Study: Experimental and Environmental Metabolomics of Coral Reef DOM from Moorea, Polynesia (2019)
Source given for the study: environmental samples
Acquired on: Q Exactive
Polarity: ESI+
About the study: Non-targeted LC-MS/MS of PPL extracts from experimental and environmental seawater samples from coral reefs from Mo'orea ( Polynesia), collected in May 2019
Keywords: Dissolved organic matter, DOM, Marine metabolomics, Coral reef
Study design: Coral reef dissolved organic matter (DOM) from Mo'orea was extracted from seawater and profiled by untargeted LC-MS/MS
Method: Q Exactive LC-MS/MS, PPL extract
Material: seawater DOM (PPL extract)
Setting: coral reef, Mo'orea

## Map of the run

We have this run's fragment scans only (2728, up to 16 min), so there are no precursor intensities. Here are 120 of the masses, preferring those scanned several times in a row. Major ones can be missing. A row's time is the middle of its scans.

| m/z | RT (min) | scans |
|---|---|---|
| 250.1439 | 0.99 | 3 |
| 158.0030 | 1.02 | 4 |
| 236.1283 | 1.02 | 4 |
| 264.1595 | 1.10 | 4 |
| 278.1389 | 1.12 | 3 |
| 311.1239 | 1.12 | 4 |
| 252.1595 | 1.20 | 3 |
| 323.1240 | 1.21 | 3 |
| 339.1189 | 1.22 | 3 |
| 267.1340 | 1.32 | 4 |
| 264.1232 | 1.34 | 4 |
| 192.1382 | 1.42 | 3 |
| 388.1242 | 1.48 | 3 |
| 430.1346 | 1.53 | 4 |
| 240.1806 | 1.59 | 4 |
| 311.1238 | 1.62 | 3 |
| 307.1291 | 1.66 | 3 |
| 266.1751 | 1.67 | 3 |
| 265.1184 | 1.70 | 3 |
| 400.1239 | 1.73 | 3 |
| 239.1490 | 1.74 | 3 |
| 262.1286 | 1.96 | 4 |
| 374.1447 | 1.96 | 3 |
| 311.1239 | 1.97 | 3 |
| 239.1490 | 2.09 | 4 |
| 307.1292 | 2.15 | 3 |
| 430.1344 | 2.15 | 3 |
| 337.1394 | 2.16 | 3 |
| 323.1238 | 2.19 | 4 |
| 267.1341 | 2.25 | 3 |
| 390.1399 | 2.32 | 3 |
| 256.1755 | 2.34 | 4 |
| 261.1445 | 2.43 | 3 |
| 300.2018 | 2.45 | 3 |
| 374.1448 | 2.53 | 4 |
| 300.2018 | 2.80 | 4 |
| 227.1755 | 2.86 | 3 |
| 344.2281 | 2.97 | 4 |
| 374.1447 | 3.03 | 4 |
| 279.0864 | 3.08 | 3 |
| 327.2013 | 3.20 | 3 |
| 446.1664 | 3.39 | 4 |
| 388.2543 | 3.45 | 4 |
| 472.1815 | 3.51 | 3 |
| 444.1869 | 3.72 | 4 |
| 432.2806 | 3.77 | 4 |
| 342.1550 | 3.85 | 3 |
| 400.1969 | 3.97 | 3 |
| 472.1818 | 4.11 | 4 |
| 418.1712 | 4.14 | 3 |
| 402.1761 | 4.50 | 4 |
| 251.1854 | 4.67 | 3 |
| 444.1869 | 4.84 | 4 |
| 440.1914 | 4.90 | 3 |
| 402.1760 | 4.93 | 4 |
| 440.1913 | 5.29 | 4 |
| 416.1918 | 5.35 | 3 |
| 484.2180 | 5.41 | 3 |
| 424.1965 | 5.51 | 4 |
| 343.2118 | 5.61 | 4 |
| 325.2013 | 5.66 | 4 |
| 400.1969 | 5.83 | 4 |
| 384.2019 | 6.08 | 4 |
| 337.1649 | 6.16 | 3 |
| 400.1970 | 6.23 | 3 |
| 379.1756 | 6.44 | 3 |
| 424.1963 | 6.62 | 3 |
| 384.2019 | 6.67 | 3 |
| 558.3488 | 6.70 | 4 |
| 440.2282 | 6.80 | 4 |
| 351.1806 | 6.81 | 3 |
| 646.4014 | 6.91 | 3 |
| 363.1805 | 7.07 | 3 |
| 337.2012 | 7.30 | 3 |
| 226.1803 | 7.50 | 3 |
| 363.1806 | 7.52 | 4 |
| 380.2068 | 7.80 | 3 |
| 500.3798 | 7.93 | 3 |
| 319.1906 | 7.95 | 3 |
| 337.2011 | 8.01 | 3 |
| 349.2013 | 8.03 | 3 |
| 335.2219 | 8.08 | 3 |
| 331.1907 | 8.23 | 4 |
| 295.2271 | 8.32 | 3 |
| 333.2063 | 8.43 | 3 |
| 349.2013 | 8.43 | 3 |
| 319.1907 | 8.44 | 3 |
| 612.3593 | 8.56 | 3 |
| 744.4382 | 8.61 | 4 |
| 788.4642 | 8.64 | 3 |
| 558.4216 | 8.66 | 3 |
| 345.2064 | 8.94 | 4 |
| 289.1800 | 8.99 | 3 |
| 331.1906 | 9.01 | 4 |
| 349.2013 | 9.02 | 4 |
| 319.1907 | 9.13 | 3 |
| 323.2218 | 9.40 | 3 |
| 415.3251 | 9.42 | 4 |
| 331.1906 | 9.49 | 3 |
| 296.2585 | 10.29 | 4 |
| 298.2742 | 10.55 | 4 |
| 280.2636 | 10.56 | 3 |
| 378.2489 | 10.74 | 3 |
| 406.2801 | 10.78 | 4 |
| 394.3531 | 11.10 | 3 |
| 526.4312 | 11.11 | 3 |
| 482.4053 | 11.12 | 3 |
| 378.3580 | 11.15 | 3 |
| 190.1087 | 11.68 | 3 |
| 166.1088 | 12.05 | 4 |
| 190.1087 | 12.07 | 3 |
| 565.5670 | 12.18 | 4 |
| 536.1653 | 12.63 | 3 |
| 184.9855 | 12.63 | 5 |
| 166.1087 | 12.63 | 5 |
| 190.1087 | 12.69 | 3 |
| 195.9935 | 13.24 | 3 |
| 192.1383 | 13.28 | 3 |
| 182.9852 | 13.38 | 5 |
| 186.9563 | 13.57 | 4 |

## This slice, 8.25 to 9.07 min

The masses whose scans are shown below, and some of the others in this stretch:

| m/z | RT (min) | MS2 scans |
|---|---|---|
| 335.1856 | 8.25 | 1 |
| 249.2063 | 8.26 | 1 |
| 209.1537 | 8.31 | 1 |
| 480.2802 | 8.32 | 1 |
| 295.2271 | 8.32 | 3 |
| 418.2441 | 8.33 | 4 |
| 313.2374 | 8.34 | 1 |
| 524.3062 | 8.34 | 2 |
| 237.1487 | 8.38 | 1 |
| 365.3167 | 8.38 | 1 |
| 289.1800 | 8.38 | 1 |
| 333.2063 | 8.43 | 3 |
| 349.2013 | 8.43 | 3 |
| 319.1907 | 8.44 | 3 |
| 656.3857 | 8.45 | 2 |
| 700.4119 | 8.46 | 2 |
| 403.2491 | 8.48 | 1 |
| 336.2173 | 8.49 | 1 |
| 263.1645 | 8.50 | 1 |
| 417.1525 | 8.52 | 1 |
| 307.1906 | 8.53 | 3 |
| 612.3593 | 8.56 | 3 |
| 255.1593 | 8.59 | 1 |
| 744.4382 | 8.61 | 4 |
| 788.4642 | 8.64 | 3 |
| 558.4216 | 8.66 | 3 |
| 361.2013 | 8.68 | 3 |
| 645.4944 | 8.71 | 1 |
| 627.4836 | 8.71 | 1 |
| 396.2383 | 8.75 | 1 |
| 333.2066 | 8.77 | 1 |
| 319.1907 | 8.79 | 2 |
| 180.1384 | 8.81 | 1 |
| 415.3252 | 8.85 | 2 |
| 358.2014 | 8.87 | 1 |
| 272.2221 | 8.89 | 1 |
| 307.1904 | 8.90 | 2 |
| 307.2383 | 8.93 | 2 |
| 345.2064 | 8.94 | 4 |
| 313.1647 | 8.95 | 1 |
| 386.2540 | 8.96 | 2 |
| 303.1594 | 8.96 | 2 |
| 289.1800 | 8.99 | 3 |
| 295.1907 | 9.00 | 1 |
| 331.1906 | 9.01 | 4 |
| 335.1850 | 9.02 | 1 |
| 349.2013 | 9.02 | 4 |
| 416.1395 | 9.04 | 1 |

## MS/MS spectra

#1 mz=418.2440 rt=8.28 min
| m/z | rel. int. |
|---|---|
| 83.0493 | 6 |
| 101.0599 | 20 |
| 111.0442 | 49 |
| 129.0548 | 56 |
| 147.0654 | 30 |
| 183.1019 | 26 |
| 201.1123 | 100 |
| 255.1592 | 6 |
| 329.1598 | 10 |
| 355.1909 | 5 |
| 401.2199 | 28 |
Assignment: Composition C20H36NO8+; not identified further.
Peak formulas, by exact mass:
329.1598 C16H25O7+ (C4H11NO lost)
255.1592 C14H23O4+
201.1123 C10H17O4+
183.1019 C10H15O3+
147.0654 C6H11O4+
129.0548 C6H9O3+
111.0442 C6H7O2+
101.0599 C5H9O2+
83.0493 C5H7O+

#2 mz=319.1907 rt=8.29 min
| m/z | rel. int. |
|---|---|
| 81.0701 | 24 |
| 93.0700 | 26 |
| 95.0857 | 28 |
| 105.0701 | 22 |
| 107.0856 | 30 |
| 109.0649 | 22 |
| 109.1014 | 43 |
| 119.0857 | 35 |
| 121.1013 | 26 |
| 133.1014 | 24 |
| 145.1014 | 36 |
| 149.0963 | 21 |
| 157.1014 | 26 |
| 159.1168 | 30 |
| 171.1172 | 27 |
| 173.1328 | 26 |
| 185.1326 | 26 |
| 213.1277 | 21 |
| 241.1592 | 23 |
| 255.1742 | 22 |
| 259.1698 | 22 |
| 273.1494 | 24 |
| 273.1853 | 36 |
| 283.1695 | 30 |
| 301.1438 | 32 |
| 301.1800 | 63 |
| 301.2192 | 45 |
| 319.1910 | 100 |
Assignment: Composition C19H27O4+; not identified further.
Peak formulas, by exact mass:
319.1910 precursor
301.1800 C19H25O3+ (H2O lost)
283.1695 C19H23O2+ (2 H2O lost)
273.1853 C18H25O2+ (CH2O2 lost)
273.1494 C17H21O3+ (C2H6O lost)
259.1698 C17H23O2+ (C2H4O2 lost)
255.1742 C18H23O+ (CH2O2 + H2O lost)
241.1592 C17H21O+ (C2H6O3 lost)
213.1277 C15H17O+
185.1326 C14H17+
173.1328 C13H17+
171.1172 C13H15+
159.1168 C12H15+
157.1014 C12H13+
149.0963 C10H13O+
145.1014 C11H13+
133.1014 C10H13+
121.1013 C9H13+
119.0857 C9H11+
109.1014 C8H13+
109.0649 C7H9O+
107.0856 C8H11+
105.0701 C8H9+
95.0857 C7H11+
93.0700 C7H9+
81.0701 C6H9+

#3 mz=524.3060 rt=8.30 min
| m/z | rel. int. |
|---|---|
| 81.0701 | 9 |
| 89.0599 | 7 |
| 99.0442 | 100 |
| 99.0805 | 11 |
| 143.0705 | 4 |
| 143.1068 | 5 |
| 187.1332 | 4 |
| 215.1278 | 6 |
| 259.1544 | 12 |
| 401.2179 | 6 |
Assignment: C24H46NO11+; most likely C24H42O11 as [M+NH4]+. No structure assigned.
Peak formulas, by exact mass:
259.1544 C13H23O5+
215.1278 C11H19O4+
187.1332 C10H19O3+
143.1068 C8H15O2+
143.0705 C7H11O3+
99.0805 C6H11O+
99.0442 C5H7O2+
89.0599 C4H9O2+
81.0701 C6H9+

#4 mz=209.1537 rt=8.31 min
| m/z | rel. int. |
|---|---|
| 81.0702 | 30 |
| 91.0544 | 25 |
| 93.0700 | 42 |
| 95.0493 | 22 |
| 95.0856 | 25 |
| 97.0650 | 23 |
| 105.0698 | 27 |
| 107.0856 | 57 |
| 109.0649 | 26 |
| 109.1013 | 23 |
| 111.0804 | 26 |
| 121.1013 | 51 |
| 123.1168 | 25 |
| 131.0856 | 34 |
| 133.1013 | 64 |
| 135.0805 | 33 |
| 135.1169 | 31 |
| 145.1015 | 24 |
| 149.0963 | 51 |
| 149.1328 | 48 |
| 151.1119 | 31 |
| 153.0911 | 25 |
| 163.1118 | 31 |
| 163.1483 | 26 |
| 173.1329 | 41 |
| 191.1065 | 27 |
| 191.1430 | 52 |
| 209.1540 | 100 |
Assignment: Composition C13H21O2+; not identified further.
Peak formulas, by exact mass:
209.1540 precursor
191.1430 C13H19O+ (H2O lost)
173.1329 C13H17+ (2 H2O lost)
163.1483 C12H19+ (CH2O2 lost)
163.1118 C11H15O+ (C2H6O lost)
153.0911 C9H13O2+ (C4H8 lost)
151.1119 C10H15O+ (C3H6O lost)
149.1328 C11H17+ (C2H4O2 lost)
149.0963 C10H13O+ (C3H8O lost)
145.1015 C11H13+
135.1169 C10H15+ (C3H6O2 lost)
135.0805 C9H11O+ (C4H10O lost)
133.1013 C10H13+ (C3H8O2 lost)
131.0856 C10H11+
123.1168 C9H15+ (C4H6O2 lost)
121.1013 C9H13+ (C4H8O2 lost)
111.0804 C7H11O+ (C6H10O lost)
109.1013 C8H13+
109.0649 C7H9O+
107.0856 C8H11+
105.0698 C8H9+
97.0650 C6H9O+
95.0856 C7H11+
95.0493 C6H7O+
93.0700 C7H9+
91.0544 C7H7+
81.0702 C6H9+

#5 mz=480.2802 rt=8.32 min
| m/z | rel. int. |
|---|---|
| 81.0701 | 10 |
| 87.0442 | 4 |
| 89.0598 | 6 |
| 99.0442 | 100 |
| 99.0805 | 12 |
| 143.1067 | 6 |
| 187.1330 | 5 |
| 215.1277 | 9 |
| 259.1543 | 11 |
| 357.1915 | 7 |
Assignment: C22H42NO10+; most likely C22H38O10 as [M+NH4]+. No structure assigned.
Peak formulas, by exact mass:
259.1543 C13H23O5+
215.1277 C11H19O4+
187.1330 C10H19O3+
143.1067 C8H15O2+
99.0805 C6H11O+
99.0442 C5H7O2+
89.0598 C4H9O2+
87.0442 C4H7O2+
81.0701 C6H9+

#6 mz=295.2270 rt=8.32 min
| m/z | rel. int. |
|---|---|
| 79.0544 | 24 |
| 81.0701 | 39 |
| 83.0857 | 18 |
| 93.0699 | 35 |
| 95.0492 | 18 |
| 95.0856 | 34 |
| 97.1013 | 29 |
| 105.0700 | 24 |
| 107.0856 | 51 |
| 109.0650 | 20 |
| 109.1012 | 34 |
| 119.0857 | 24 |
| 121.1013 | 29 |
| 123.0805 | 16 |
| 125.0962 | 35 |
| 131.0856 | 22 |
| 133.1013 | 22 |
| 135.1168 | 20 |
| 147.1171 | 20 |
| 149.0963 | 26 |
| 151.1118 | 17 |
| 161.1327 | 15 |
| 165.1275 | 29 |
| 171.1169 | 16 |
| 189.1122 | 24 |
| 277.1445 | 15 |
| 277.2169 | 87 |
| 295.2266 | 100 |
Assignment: Composition C18H31O3+; not identified further. Likely class: Fatty Acyls.
Peak formulas, by exact mass:
295.2266 precursor
277.2169 C18H29O2+ (H2O lost)
165.1275 C11H17O+
161.1327 C12H17+
151.1118 C10H15O+
149.0963 C10H13O+
147.1171 C11H15+
135.1168 C10H15+
133.1013 C10H13+
131.0856 C10H11+
125.0962 C8H13O+
123.0805 C8H11O+
121.1013 C9H13+
119.0857 C9H11+
109.1012 C8H13+
109.0650 C7H9O+
107.0856 C8H11+
105.0700 C8H9+
97.1013 C7H13+
95.0856 C7H11+
95.0492 C6H7O+
93.0699 C7H9+
83.0857 C6H11+
81.0701 C6H9+
79.0544 C6H7+

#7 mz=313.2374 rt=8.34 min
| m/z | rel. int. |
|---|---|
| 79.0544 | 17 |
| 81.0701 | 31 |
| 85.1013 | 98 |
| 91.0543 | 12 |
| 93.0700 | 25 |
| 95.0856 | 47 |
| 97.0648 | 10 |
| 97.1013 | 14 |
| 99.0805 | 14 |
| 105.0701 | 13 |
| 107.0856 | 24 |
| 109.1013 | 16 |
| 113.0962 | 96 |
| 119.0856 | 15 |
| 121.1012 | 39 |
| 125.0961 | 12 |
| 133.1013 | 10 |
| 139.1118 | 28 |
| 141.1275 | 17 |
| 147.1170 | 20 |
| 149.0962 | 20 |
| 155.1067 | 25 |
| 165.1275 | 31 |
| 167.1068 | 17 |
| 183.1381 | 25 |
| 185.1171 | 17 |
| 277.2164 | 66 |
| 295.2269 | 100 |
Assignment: Composition C18H33O4+; not identified further.
Peak formulas, by exact mass:
295.2269 C18H31O3+ (H2O lost)
277.2164 C18H29O2+ (2 H2O lost)
185.1171 C10H17O3+
183.1381 C11H19O2+
167.1068 C10H15O2+
165.1275 C11H17O+
155.1067 C9H15O2+
149.0962 C10H13O+
147.1170 C11H15+
141.1275 C9H17O+
139.1118 C9H15O+
133.1013 C10H13+
125.0961 C8H13O+
121.1012 C9H13+
119.0856 C9H11+
113.0962 C7H13O+
109.1013 C8H13+
107.0856 C8H11+
105.0701 C8H9+
99.0805 C6H11O+
97.1013 C7H13+
97.0648 C6H9O+
95.0856 C7H11+
93.0700 C7H9+
91.0543 C7H7+
85.1013 C6H13+
81.0701 C6H9+
79.0544 C6H7+
Possible structures for C18H32O4 [M+H]+ (probability):
10,12-dioxooctadecanoic acid, CCCCCCC(=O)CC(=O)CCCCCCCCC(=O)O, p=13%
not listed, p=87%

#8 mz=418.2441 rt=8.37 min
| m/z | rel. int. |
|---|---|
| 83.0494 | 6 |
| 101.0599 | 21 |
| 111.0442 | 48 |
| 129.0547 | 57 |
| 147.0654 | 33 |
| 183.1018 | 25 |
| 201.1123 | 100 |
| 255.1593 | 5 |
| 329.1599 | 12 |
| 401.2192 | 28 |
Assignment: Composition C20H36NO8+; not identified further.
Peak formulas, by exact mass:
329.1599 C16H25O7+ (C4H11NO lost)
255.1593 C14H23O4+
201.1123 C10H17O4+
183.1018 C10H15O3+
147.0654 C6H11O4+
129.0547 C6H9O3+
111.0442 C6H7O2+
101.0599 C5H9O2+
83.0494 C5H7O+

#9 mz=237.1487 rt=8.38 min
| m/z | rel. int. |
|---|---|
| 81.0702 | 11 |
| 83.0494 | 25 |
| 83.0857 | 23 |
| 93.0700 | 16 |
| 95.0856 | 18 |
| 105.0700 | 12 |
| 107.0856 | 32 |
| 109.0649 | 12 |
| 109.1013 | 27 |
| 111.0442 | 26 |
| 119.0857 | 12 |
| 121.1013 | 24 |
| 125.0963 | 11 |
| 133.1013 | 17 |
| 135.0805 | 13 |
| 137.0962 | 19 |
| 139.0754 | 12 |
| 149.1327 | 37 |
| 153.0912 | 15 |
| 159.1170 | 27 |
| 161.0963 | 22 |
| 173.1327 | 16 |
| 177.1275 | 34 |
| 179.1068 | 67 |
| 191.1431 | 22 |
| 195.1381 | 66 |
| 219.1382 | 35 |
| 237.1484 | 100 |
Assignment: C14H21O3+; most likely C14H20O3 as [M+H]+. No structure assigned.
Peak formulas, by exact mass:
237.1484 precursor
219.1382 C14H19O2+ (H2O lost)
195.1381 C12H19O2+ (C2H2O lost)
191.1431 C13H19O+ (CH2O2 lost)
179.1068 C11H15O2+ (C3H6O lost)
177.1275 C12H17O+ (C2H4O2 lost)
173.1327 C13H17+ (CH2O2 + H2O lost)
161.0963 C11H13O+ (C3H8O2 lost)
159.1170 C12H15+ (C2H6O3 lost)
153.0912 C9H13O2+ (C5H8O lost)
149.1327 C11H17+ (C3H4O3 lost)
139.0754 C8H11O2+ (C6H10O lost)
137.0962 C9H13O+
135.0805 C9H11O+
133.1013 C10H13+
125.0963 C8H13O+
121.1013 C9H13+
119.0857 C9H11+
111.0442 C6H7O2+
109.1013 C8H13+
109.0649 C7H9O+
107.0856 C8H11+
105.0700 C8H9+
95.0856 C7H11+
93.0700 C7H9+
83.0857 C6H11+
83.0494 C5H7O+
81.0702 C6H9+

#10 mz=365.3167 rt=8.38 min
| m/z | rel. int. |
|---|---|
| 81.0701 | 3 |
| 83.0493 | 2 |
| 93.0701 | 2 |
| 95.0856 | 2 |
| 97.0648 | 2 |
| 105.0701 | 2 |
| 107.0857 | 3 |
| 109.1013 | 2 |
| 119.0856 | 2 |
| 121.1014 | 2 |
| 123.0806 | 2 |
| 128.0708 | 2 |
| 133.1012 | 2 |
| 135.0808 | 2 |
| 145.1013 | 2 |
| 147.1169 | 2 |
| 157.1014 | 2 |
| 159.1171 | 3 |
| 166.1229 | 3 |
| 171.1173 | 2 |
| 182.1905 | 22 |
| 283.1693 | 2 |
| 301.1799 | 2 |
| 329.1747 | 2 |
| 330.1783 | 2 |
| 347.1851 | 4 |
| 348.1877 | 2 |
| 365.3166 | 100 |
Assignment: Candidate ion formulas, none certain: C22H41N2O2+, score 0.29. Small ions: 166.1229 C10H16NO+, 159.1171 C12H15+, 157.1014 C12H13+, 147.1169 C11H15+, 145.1013 C11H13+, 135.0808 C9H11O+, 133.1012 C10H13+, 128.0708 C6H10NO2+, 123.0806 C8H11O+, 121.1014 C9H13+, 119.0856 C9H11+, 109.1013 C8H13+, 107.0857 C8H11+, 105.0701 C8H9+, 97.0648 C6H9O+, 95.0856 C7H11+, 93.0701 C7H9+, 83.0493 C5H7O+, 81.0701 C6H9+.

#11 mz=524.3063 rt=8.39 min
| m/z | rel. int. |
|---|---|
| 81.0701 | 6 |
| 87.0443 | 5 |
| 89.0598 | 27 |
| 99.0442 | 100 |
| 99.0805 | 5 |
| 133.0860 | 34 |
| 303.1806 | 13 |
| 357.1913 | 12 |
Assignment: C24H46NO11+; most likely C24H42O11 as [M+NH4]+. No structure assigned. Likely class: Organooxygen compounds.
Peak formulas, by exact mass:
303.1806 C15H27O6+
133.0860 C6H13O3+
99.0805 C6H11O+
99.0442 C5H7O2+
89.0598 C4H9O2+
87.0443 C4H7O2+
81.0701 C6H9+

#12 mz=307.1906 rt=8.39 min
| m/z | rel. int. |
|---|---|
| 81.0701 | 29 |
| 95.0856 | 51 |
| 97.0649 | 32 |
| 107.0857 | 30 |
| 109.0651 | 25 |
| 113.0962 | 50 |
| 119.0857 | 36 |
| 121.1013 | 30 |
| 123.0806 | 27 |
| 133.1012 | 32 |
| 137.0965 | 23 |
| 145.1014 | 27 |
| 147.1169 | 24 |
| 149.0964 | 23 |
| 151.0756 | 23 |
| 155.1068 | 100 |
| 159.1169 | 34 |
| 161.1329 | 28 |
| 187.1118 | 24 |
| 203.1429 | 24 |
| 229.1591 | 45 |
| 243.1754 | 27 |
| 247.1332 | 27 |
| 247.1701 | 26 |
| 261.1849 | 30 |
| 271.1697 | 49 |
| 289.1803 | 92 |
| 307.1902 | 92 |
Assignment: Composition C18H27O4+; not identified further.
Peak formulas, by exact mass:
307.1902 precursor
289.1803 C18H25O3+ (H2O lost)
271.1697 C18H23O2+ (2 H2O lost)
261.1849 C17H25O2+ (CH2O2 lost)
247.1701 C16H23O2+ (C2H4O2 lost)
247.1332 C15H19O3+ (C3H8O lost)
243.1754 C17H23O+ (CH2O2 + H2O lost)
229.1591 C16H21O+ (C2H6O3 lost)
203.1429 C14H19O+
187.1118 C13H15O+
161.1329 C12H17+
159.1169 C12H15+
155.1068 C9H15O2+
151.0756 C9H11O2+
149.0964 C10H13O+
147.1169 C11H15+
145.1014 C11H13+
137.0965 C9H13O+
133.1012 C10H13+
123.0806 C8H11O+
121.1013 C9H13+
119.0857 C9H11+
113.0962 C7H13O+
109.0651 C7H9O+
107.0857 C8H11+
97.0649 C6H9O+
95.0856 C7H11+
81.0701 C6H9+

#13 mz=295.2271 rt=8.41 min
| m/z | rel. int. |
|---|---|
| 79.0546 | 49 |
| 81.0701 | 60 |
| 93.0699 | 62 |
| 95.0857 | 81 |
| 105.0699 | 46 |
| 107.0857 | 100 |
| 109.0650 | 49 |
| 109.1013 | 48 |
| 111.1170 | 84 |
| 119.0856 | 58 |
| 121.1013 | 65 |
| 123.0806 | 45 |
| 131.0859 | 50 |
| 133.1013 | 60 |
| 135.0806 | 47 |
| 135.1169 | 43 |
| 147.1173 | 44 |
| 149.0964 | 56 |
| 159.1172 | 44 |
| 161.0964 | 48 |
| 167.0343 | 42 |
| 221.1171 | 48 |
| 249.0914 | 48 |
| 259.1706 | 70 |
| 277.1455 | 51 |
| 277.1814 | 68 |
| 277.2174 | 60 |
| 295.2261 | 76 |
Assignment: Composition C18H31O3+; not identified further.
Peak formulas, by exact mass:
295.2261 precursor
277.2174 C18H29O2+ (H2O lost)
161.0964 C11H13O+
159.1172 C12H15+
149.0964 C10H13O+
147.1173 C11H15+
135.1169 C10H15+
135.0806 C9H11O+
133.1013 C10H13+
131.0859 C10H11+
123.0806 C8H11O+
121.1013 C9H13+
119.0856 C9H11+
111.1170 C8H15+
109.1013 C8H13+
109.0650 C7H9O+
107.0857 C8H11+
105.0699 C8H9+
95.0857 C7H11+
93.0699 C7H9+
81.0701 C6H9+
79.0546 C6H7+

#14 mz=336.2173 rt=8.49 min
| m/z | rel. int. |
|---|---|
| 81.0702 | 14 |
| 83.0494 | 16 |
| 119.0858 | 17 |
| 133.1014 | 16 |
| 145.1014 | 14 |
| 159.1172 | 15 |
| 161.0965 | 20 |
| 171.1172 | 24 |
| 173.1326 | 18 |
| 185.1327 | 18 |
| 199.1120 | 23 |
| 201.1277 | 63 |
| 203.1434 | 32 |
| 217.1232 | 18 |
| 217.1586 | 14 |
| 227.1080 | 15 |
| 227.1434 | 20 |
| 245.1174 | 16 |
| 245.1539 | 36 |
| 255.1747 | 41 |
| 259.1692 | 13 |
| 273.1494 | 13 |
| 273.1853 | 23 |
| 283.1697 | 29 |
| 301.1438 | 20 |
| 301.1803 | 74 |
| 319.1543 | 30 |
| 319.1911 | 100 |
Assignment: Level 3: related to the [M+NH4]+ ion of parthenolide, C=C1C(=O)OC2C1CCC(C)=CCCC1(C)OC21, with +C4H6O (+70.0419 Da). Ion C19H30NO4+, neutral C19H26O4. The formula is firmer than the structure.
Peak formulas, by exact mass:
319.1911 C19H27O4+ (NH3 lost)
301.1803 C19H25O3+ (H2O + NH3 lost)
283.1697 C19H23O2+ (2 H2O + NH3 lost)
273.1853 C18H25O2+ (CH5NO2 lost)
273.1494 C17H21O3+
259.1692 C17H23O2+ (C2H7NO2 lost)
255.1747 C18H23O+
245.1539 C16H21O2+ (C3H9NO2 lost)
227.1434 C16H19O+
217.1586 C15H21O+
217.1232 C14H17O2+
203.1434 C14H19O+
201.1277 C14H17O+
185.1327 C14H17+
171.1172 C13H15+
161.0965 C11H13O+
159.1172 C12H15+
145.1014 C11H13+
133.1014 C10H13+
119.0858 C9H11+
81.0702 C6H9+

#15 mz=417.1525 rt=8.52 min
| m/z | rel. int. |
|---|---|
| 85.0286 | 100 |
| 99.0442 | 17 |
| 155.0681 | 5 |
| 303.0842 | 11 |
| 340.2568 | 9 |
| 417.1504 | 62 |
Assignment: C20H26NaO8+; most likely C20H26O8 as [M+Na]+. No structure assigned.
Peak formulas, by exact mass:
417.1504 precursor
303.0842 C14H16NaO6+
155.0681 C6H12NaO3+
99.0442 C5H7O2+
85.0286 C4H5O2+
Possible structures for C20H26O8 [M+Na]+ (probability):
6-[2-(5-carboxypentoxycarbonyl)benzoyl]oxyhexanoic acid, O=C(O)CCCCCOC(=O)c1ccccc1C(=O)OCCCCCC(=O)O, p=20%
not listed, p=80%

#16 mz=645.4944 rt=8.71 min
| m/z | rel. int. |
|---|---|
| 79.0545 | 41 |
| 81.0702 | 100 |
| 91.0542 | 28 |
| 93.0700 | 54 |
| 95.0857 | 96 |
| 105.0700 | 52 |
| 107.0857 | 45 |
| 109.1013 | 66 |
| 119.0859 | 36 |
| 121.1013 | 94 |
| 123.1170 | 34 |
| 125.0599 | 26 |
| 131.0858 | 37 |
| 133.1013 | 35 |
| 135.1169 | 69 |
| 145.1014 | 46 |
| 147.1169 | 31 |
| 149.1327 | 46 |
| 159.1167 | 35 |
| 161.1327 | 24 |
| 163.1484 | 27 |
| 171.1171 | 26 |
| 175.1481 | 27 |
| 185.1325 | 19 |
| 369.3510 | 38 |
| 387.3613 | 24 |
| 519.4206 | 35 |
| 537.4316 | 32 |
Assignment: Ion formula probably C36H69O9+. Another ion of the same compound would help confirm this.
Peak formulas, by exact mass:
185.1325 C14H17+
175.1481 C13H19+
171.1171 C13H15+
163.1484 C12H19+
161.1327 C12H17+
159.1167 C12H15+
149.1327 C11H17+
147.1169 C11H15+
145.1014 C11H13+
135.1169 C10H15+
133.1013 C10H13+
131.0858 C10H11+
125.0599 C7H9O2+
123.1170 C9H15+
121.1013 C9H13+
119.0859 C9H11+
109.1013 C8H13+
107.0857 C8H11+
105.0700 C8H9+
95.0857 C7H11+
93.0700 C7H9+
91.0542 C7H7+
81.0702 C6H9+
79.0545 C6H7+

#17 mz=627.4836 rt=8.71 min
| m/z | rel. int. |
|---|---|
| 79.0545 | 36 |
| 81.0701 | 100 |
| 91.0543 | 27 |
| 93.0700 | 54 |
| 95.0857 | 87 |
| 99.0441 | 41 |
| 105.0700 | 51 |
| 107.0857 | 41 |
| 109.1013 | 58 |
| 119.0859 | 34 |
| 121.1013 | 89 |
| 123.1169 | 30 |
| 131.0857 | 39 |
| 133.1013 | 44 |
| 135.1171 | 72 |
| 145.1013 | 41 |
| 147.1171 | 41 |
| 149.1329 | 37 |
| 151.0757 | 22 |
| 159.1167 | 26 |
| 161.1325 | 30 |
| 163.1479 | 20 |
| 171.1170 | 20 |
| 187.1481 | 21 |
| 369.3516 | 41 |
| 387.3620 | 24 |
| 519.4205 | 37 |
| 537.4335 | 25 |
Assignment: C36H67O8+; most likely C36H66O8 as [M+H]+. No structure assigned.
Peak formulas, by exact mass:
387.3620 C27H47O+
187.1481 C14H19+
171.1170 C13H15+
163.1479 C12H19+
161.1325 C12H17+
159.1167 C12H15+
151.0757 C9H11O2+
149.1329 C11H17+
147.1171 C11H15+
145.1013 C11H13+
135.1171 C10H15+
133.1013 C10H13+
131.0857 C10H11+
123.1169 C9H15+
121.1013 C9H13+
119.0859 C9H11+
109.1013 C8H13+
107.0857 C8H11+
105.0700 C8H9+
99.0441 C5H7O2+
95.0857 C7H11+
93.0700 C7H9+
91.0543 C7H7+
81.0701 C6H9+
79.0545 C6H7+

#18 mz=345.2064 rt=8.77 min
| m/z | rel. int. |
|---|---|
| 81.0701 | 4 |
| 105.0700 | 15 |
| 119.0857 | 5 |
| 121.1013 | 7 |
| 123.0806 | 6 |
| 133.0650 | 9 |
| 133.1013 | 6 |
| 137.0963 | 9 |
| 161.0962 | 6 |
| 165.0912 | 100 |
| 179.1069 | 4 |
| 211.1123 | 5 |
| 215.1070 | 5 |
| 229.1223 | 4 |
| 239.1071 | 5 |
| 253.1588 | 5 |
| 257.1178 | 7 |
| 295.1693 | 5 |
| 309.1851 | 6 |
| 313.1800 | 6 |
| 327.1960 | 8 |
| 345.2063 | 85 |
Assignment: Composition C21H29O4+; not identified further.
Peak formulas, by exact mass:
345.2063 precursor
327.1960 C21H27O3+ (H2O lost)
313.1800 C20H25O3+ (CH4O lost)
309.1851 C21H25O2+ (2 H2O lost)
295.1693 C20H23O2+
257.1178 C16H17O3+ (C5H12O lost)
253.1588 C18H21O+ (C3H8O3 lost)
229.1223 C15H17O2+
215.1070 C14H15O2+
211.1123 C15H15O+
179.1069 C11H15O2+
165.0912 C10H13O2+
161.0962 C11H13O+
137.0963 C9H13O+
133.1013 C10H13+
133.0650 C9H9O+
123.0806 C8H11O+
121.1013 C9H13+
119.0857 C9H11+
105.0700 C8H9+
81.0701 C6H9+

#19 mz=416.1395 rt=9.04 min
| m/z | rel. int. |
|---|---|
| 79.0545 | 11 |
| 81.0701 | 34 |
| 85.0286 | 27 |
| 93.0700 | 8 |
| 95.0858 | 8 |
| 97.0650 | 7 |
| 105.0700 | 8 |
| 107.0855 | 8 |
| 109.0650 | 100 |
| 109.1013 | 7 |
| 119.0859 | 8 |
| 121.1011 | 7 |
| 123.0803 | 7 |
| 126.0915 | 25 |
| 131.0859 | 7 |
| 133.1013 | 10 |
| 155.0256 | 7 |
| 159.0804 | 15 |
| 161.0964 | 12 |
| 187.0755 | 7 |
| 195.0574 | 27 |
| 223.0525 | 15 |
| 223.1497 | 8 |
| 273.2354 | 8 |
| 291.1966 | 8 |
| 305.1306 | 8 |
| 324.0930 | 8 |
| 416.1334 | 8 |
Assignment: Ion formula probably C20H28Cl2NO4+.
Peak formulas, by exact mass:
305.1306 C18H22ClO2+
291.1966 C18H27O3+
223.0525 C12H12ClO2+
195.0574 C11H12ClO+
187.0755 C12H11O2+
161.0964 C11H13O+
159.0804 C11H11O+
155.0256 C8H8ClO+
133.1013 C10H13+
131.0859 C10H11+
126.0915 C7H12NO+
123.0803 C8H11O+
121.1011 C9H13+
119.0859 C9H11+
109.1013 C8H13+
109.0650 C7H9O+
107.0855 C8H11+
105.0700 C8H9+
97.0650 C6H9O+
95.0858 C7H11+
93.0700 C7H9+
85.0286 C4H5O2+
81.0701 C6H9+
79.0545 C6H7+

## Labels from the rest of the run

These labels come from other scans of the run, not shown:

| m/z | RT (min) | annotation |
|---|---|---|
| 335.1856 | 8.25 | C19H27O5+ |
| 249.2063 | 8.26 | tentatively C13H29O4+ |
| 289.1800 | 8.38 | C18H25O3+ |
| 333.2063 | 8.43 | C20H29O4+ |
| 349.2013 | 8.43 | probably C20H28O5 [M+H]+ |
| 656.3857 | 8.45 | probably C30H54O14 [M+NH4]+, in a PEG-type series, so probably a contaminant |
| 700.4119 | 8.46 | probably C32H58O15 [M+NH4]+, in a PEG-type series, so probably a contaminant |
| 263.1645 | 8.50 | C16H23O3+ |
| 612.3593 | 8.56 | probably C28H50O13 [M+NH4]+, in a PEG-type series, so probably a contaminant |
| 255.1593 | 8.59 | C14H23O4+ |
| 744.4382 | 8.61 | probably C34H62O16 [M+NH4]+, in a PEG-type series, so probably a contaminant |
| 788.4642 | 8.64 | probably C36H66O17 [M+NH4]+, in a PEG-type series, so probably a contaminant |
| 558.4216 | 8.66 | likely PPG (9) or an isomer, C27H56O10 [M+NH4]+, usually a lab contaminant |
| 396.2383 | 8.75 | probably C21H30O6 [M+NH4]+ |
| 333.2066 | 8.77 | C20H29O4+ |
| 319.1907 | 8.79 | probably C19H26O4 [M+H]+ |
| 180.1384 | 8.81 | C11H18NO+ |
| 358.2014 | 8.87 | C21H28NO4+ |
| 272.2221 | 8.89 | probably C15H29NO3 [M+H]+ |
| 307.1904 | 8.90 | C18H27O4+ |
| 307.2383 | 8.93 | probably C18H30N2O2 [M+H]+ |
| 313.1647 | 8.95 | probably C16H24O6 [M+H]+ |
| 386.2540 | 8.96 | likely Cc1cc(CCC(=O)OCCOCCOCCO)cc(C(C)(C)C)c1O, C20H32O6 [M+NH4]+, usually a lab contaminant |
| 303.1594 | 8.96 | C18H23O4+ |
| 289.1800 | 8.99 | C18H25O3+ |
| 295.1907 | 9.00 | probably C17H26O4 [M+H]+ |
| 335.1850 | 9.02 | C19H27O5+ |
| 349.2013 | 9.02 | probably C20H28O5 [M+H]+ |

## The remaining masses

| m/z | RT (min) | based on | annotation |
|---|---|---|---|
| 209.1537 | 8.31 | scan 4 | C13H21O2+ |
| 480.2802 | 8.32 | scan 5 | probably C22H38O10 [M+NH4]+, in a PEG-type series, so probably a contaminant |
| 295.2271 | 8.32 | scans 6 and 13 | C18H31O3+ |
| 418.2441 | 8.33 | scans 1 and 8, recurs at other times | C20H36NO8+ (perhaps background, or a peak's tail) |
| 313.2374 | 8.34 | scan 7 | C18H33O4+ |
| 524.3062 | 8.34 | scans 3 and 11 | probably C24H42O11 [M+NH4]+, in a PEG-type series, so probably a contaminant |
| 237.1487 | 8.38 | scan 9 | probably C14H20O3 [M+H]+ |
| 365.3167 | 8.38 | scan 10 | unknown |
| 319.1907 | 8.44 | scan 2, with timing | probably [M+H]+ of the molecule that gives 336.2173 (C19H26O4) |
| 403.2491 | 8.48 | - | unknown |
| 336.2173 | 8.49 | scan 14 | probably C19H26O4 [M+NH4]+ |
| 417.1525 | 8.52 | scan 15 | probably C20H26O8 [M+Na]+ |
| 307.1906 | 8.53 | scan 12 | C18H27O4+ |
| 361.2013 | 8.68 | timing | probably [M+H-H2O]+ of the molecule that gives 396.2383 (C21H30O6) |
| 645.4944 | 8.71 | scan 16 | tentatively C36H69O9+ |
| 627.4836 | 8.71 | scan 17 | probably C36H66O8 [M+H]+ |
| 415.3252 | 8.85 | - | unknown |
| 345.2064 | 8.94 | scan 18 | C21H29O4+ |
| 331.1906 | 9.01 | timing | probably [M+H-H2O]+ of the molecule that gives 349.2013 (C20H28O5) |
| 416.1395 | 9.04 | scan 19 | tentatively C20H28Cl2NO4+ |

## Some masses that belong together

- At 8.49 min, 2 masses probably come from one molecule, C19H26O4: 336.2173 [M+NH4]+ and 319.1907 [M+H]+.
- At 8.75 min, 2 masses probably come from one molecule, C21H30O6: 396.2383 [M+NH4]+ and 361.2013 [M+H-H2O]+.
- At 9.02 min, 2 masses probably come from one molecule, C20H28O5: 349.2013 [M+H]+ and 331.1906 [M+H-H2O]+.